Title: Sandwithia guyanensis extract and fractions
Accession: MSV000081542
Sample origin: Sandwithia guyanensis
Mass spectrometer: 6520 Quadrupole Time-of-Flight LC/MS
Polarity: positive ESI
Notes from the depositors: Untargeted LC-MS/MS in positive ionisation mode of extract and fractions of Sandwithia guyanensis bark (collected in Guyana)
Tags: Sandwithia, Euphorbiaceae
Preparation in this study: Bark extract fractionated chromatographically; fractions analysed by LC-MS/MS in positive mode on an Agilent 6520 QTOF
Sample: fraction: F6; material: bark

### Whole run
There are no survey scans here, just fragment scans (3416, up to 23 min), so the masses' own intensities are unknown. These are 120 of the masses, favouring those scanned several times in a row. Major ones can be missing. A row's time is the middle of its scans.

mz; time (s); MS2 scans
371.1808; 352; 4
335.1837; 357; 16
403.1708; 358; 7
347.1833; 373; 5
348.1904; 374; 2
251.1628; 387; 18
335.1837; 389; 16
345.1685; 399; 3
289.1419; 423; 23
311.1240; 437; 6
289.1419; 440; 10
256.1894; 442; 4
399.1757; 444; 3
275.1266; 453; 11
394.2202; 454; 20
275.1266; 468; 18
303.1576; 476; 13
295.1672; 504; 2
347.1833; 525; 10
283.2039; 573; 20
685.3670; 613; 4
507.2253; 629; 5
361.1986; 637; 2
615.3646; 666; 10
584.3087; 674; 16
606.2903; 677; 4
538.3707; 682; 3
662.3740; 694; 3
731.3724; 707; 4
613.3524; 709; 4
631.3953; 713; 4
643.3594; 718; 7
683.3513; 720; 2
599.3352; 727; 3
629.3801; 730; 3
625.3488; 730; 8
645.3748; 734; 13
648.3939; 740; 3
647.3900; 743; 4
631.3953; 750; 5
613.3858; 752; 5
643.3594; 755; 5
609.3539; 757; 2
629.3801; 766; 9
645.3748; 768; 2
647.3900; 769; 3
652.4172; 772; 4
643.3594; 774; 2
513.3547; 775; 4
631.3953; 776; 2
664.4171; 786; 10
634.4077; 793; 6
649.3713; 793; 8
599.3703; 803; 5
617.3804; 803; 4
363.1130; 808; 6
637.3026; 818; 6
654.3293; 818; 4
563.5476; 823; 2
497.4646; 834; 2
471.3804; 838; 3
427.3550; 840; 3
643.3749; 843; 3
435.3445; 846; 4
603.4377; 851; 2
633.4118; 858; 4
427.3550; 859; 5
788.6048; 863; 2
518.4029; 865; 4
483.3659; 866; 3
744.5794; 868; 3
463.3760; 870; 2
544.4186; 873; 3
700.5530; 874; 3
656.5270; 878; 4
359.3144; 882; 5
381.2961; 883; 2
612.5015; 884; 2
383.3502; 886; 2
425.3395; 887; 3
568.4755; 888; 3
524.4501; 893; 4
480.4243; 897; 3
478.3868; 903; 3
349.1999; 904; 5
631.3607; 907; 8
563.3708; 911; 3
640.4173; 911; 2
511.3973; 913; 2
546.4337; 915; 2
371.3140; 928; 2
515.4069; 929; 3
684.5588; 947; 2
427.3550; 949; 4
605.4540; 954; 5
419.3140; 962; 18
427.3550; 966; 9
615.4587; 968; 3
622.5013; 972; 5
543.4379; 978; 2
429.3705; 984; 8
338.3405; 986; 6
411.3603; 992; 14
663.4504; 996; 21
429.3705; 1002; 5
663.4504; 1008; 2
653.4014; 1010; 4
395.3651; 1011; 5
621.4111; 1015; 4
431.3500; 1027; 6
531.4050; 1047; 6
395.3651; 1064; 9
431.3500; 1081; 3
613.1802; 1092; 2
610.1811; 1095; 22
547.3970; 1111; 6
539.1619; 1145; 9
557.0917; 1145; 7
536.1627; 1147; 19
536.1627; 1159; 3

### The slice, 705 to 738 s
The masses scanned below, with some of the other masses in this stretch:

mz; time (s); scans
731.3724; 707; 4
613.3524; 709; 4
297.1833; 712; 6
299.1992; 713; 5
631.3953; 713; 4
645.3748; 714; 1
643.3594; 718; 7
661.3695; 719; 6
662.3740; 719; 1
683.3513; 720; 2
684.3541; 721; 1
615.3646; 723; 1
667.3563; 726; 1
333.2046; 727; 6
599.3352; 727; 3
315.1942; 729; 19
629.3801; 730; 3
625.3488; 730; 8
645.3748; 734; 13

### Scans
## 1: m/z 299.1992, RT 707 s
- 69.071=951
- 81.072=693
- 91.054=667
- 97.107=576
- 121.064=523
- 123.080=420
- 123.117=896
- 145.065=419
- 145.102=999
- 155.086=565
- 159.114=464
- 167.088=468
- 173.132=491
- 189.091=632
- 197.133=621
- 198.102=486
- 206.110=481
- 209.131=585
Fragment formulas: 145.102 C11H13+, 123.117 C9H15+. Ion formula probably C20H27O2+.

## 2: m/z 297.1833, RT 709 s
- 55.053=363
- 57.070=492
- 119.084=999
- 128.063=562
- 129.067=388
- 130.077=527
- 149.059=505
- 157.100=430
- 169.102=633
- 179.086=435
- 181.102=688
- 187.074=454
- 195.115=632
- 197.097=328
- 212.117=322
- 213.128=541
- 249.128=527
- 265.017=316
Peaks explained: 249.128 C18H17O+, 213.128 C15H17O+, 181.102 C14H13+, 57.070 C4H9+. Ion formula probably C20H25O2+.

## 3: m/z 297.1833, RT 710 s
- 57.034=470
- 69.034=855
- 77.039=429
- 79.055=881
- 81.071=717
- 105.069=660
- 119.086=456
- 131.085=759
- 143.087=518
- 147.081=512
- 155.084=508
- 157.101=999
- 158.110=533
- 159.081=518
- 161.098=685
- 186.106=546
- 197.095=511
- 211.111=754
Assigned product ions: 157.101 C12H13+, 131.085 C10H11+, 105.069 C8H9+, 81.071 C6H9+, 79.055 C6H7+, 69.034 C4H5O+. Ion formula probably C20H25O2+. Confidence 0.87.

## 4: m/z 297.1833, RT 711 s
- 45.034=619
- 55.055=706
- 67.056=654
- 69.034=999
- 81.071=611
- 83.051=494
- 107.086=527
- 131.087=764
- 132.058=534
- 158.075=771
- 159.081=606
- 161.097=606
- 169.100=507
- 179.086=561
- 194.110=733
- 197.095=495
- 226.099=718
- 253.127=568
Assigned product ions: 69.034 C4H5O+, 55.055 C4H7+, 45.034 C2H5O+. Ion formula probably C20H25O2+.

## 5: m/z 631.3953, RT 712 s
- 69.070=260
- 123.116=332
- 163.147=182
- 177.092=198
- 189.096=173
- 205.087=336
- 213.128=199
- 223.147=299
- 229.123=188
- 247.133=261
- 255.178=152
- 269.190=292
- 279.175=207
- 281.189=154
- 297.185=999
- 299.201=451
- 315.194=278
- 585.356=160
Losses from the precursor: C2H6O to 585.356. Low-mass fragments fit 123.116 C9H15+, 69.070 C5H9+.

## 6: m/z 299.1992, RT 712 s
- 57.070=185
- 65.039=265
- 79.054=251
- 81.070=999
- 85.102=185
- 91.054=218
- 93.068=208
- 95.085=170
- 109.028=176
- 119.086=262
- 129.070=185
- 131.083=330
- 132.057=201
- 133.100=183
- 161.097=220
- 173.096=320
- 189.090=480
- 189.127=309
The ion is C20H27O2+. This scan alone may not settle the call. Confidence 0.94.

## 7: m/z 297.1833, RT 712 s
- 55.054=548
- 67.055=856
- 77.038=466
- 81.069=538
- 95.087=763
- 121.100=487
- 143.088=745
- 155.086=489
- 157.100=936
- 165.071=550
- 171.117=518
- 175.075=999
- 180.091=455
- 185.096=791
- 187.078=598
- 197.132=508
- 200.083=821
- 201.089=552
Assigned ions: 175.075 C11H11O2+, 67.055 C5H7+. Ion formula probably C20H25O2+. Confidence 0.85.

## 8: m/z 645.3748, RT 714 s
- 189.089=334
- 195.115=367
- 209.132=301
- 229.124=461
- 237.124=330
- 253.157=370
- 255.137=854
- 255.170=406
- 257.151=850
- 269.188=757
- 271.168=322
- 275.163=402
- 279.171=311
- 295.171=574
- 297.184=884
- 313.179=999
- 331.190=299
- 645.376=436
Not annotated.

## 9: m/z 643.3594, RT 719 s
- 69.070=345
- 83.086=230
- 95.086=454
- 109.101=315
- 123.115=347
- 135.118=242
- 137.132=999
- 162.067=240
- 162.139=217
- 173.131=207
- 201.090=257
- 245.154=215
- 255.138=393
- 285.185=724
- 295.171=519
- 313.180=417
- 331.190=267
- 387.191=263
Ion formula probably C40H51O7+. Another ion of the same compound would help confirm this. Confidence 0.75.

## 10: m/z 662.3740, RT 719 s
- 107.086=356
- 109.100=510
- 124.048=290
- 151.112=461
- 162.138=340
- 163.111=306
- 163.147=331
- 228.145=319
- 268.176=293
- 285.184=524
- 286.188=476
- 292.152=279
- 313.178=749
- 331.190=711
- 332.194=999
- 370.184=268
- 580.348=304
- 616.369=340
Ion formula probably C40H53O8+. What was isolated is the M+1 isotope of that ion.

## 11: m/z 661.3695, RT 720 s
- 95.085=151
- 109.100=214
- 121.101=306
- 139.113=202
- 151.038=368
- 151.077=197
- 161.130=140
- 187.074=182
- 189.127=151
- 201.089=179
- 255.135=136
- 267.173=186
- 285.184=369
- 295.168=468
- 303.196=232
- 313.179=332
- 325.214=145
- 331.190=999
Fragments: 331.190 C20H27O4+, 313.179 C20H25O3+, 303.196 C19H27O3+, 295.168 C20H23O2+, 285.184 C19H25O2+, 151.038 C8H7O3+. Ion formula probably C40H53O8+. Confidence 0.81.

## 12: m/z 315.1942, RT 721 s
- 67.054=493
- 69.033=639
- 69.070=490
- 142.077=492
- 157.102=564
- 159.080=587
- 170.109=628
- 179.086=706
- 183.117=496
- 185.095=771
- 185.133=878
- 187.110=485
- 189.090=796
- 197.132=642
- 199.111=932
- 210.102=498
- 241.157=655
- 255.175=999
Peaks explained: 255.175 C18H23O+, 199.111 C14H15O+, 197.132 C15H17+, 185.133 C14H17+, 185.095 C13H13O+, 69.033 C4H5O+. The ion is C20H27O3+. Confidence 0.99.

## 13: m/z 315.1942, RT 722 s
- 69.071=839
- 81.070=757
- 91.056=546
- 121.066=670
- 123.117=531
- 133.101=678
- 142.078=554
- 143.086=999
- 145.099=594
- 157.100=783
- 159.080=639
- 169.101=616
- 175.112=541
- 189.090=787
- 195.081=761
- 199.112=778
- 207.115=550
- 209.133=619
Fragment formulas: 199.112 C14H15O+, 157.100 C12H13+, 143.086 C11H11+. The ion is C20H27O3+. Confidence 0.98.

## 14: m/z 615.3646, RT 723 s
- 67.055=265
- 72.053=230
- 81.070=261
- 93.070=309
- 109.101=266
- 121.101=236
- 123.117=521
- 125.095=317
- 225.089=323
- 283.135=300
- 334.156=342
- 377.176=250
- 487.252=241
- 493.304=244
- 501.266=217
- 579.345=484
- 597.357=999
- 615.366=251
Losses from the precursor: H2O to 597.357, 2 H2O to 579.345. Low-mass fragments fit 123.117 C9H15+, 109.101 C8H13+, 93.070 C7H9+, 81.070 C6H9+.

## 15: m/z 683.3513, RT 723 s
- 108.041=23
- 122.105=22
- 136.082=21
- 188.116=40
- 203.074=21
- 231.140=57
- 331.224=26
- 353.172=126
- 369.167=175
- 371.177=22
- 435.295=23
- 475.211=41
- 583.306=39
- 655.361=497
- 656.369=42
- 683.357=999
Ion formula probably C40H52NaO8+. This scan alone may not settle the call. Confidence 0.69.

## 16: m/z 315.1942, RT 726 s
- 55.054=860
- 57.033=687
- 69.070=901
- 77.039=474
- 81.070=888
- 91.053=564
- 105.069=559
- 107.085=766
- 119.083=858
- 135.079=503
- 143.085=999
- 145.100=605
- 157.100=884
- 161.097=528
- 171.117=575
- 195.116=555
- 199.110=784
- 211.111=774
Fragments: 211.111 C15H15O+, 143.085 C11H11+, 107.085 C8H11+, 81.070 C6H9+, 69.070 C5H9+, 55.054 C4H7+. The ion is C20H27O3+. Confidence 0.99.

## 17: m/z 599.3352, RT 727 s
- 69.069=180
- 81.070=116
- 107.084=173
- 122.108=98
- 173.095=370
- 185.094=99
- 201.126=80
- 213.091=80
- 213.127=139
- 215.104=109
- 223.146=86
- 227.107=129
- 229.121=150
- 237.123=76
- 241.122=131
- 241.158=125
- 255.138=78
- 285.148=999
Low-mass fragments fit 81.070 C6H9+, 69.069 C5H9+.

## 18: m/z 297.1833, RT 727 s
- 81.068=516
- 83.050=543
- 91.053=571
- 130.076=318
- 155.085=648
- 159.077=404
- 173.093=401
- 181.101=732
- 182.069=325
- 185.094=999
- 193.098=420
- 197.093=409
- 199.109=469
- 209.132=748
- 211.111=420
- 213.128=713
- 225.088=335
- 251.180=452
Assigned ions: 209.132 C16H17+, 181.101 C14H13+. Ion formula probably C20H25O2+.

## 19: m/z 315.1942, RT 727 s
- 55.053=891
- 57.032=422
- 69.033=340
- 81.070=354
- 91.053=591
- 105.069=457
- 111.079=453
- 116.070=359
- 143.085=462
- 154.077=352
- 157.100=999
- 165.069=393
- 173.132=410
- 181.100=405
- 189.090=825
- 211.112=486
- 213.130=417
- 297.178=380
Assigned product ions: 211.112 C15H15O+, 189.090 C12H13O2+, 105.069 C8H9+. The ion is C20H27O3+.

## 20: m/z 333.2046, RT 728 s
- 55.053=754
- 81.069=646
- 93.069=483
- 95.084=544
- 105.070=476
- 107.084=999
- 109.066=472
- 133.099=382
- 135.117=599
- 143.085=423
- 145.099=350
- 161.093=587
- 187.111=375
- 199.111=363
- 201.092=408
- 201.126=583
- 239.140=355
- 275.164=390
Peaks explained: 81.069 C6H9+, 55.053 C4H7+. C20H29O4+; most likely C20H28O4 as [M+H]+. No structure assigned.

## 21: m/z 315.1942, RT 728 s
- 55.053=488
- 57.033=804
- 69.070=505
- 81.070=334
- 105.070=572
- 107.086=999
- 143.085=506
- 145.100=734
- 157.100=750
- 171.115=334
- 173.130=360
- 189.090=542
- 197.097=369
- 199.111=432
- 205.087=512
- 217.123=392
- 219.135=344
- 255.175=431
Fragment formulas: 145.100 C11H13+, 107.086 C8H11+, 57.033 C3H5O+. The ion is C20H27O3+. Confidence 0.99.

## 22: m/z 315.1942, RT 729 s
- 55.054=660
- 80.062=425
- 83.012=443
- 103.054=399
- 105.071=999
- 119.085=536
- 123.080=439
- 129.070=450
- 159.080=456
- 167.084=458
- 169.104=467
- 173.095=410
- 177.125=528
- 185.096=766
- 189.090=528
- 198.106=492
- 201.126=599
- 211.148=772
Assigned product ions: 211.148 C16H19+, 185.096 C13H13O+, 159.080 C11H11O+, 119.085 C9H11+, 105.071 C8H9+, 55.054 C4H7+. The ion is C20H27O3+. Confidence 0.97.

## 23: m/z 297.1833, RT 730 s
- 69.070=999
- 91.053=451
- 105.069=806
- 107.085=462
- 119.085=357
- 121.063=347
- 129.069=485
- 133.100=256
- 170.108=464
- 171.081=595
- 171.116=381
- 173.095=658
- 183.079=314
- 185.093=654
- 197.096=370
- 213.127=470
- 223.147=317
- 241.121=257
Assigned product ions: 171.081 C12H11O+, 105.069 C8H9+, 69.070 C5H9+. Ion formula probably C20H25O2+.

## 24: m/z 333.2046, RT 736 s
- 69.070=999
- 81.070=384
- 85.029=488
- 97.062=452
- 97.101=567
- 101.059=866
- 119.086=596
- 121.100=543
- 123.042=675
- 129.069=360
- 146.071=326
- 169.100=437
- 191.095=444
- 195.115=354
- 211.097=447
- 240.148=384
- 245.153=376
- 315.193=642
Peaks explained: 211.097 C11H15O4+, 169.100 C13H13+, 119.086 C9H11+, 97.101 C7H13+, 85.029 C4H5O2+, 69.070 C5H9+. C20H29O4+; most likely C20H28O4 as [M+H]+. No structure assigned.

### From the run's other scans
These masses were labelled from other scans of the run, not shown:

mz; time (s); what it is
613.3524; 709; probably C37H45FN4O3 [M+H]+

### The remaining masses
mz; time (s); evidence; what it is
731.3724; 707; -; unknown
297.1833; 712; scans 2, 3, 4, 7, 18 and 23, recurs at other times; tentatively C20H25O2+ (perhaps background, or a peak's tail)
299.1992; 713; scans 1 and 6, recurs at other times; tentatively C20H27O2+ (perhaps background, or a peak's tail)
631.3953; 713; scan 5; unknown
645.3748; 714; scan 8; unknown
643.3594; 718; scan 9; tentatively C40H51O7+
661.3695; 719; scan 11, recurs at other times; tentatively C40H53O8+ (perhaps background, or a peak's tail)
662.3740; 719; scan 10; perhaps an isotope peak of C40H53O8+
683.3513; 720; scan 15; tentatively C40H52NaO8+
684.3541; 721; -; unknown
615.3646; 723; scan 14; unknown
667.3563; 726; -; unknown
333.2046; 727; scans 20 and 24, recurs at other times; probably C20H28O4 [M+H]+ (perhaps background, or a peak's tail)
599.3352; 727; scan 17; unknown
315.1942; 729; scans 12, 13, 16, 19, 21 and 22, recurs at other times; C20H27O3+ (perhaps background, or a peak's tail)
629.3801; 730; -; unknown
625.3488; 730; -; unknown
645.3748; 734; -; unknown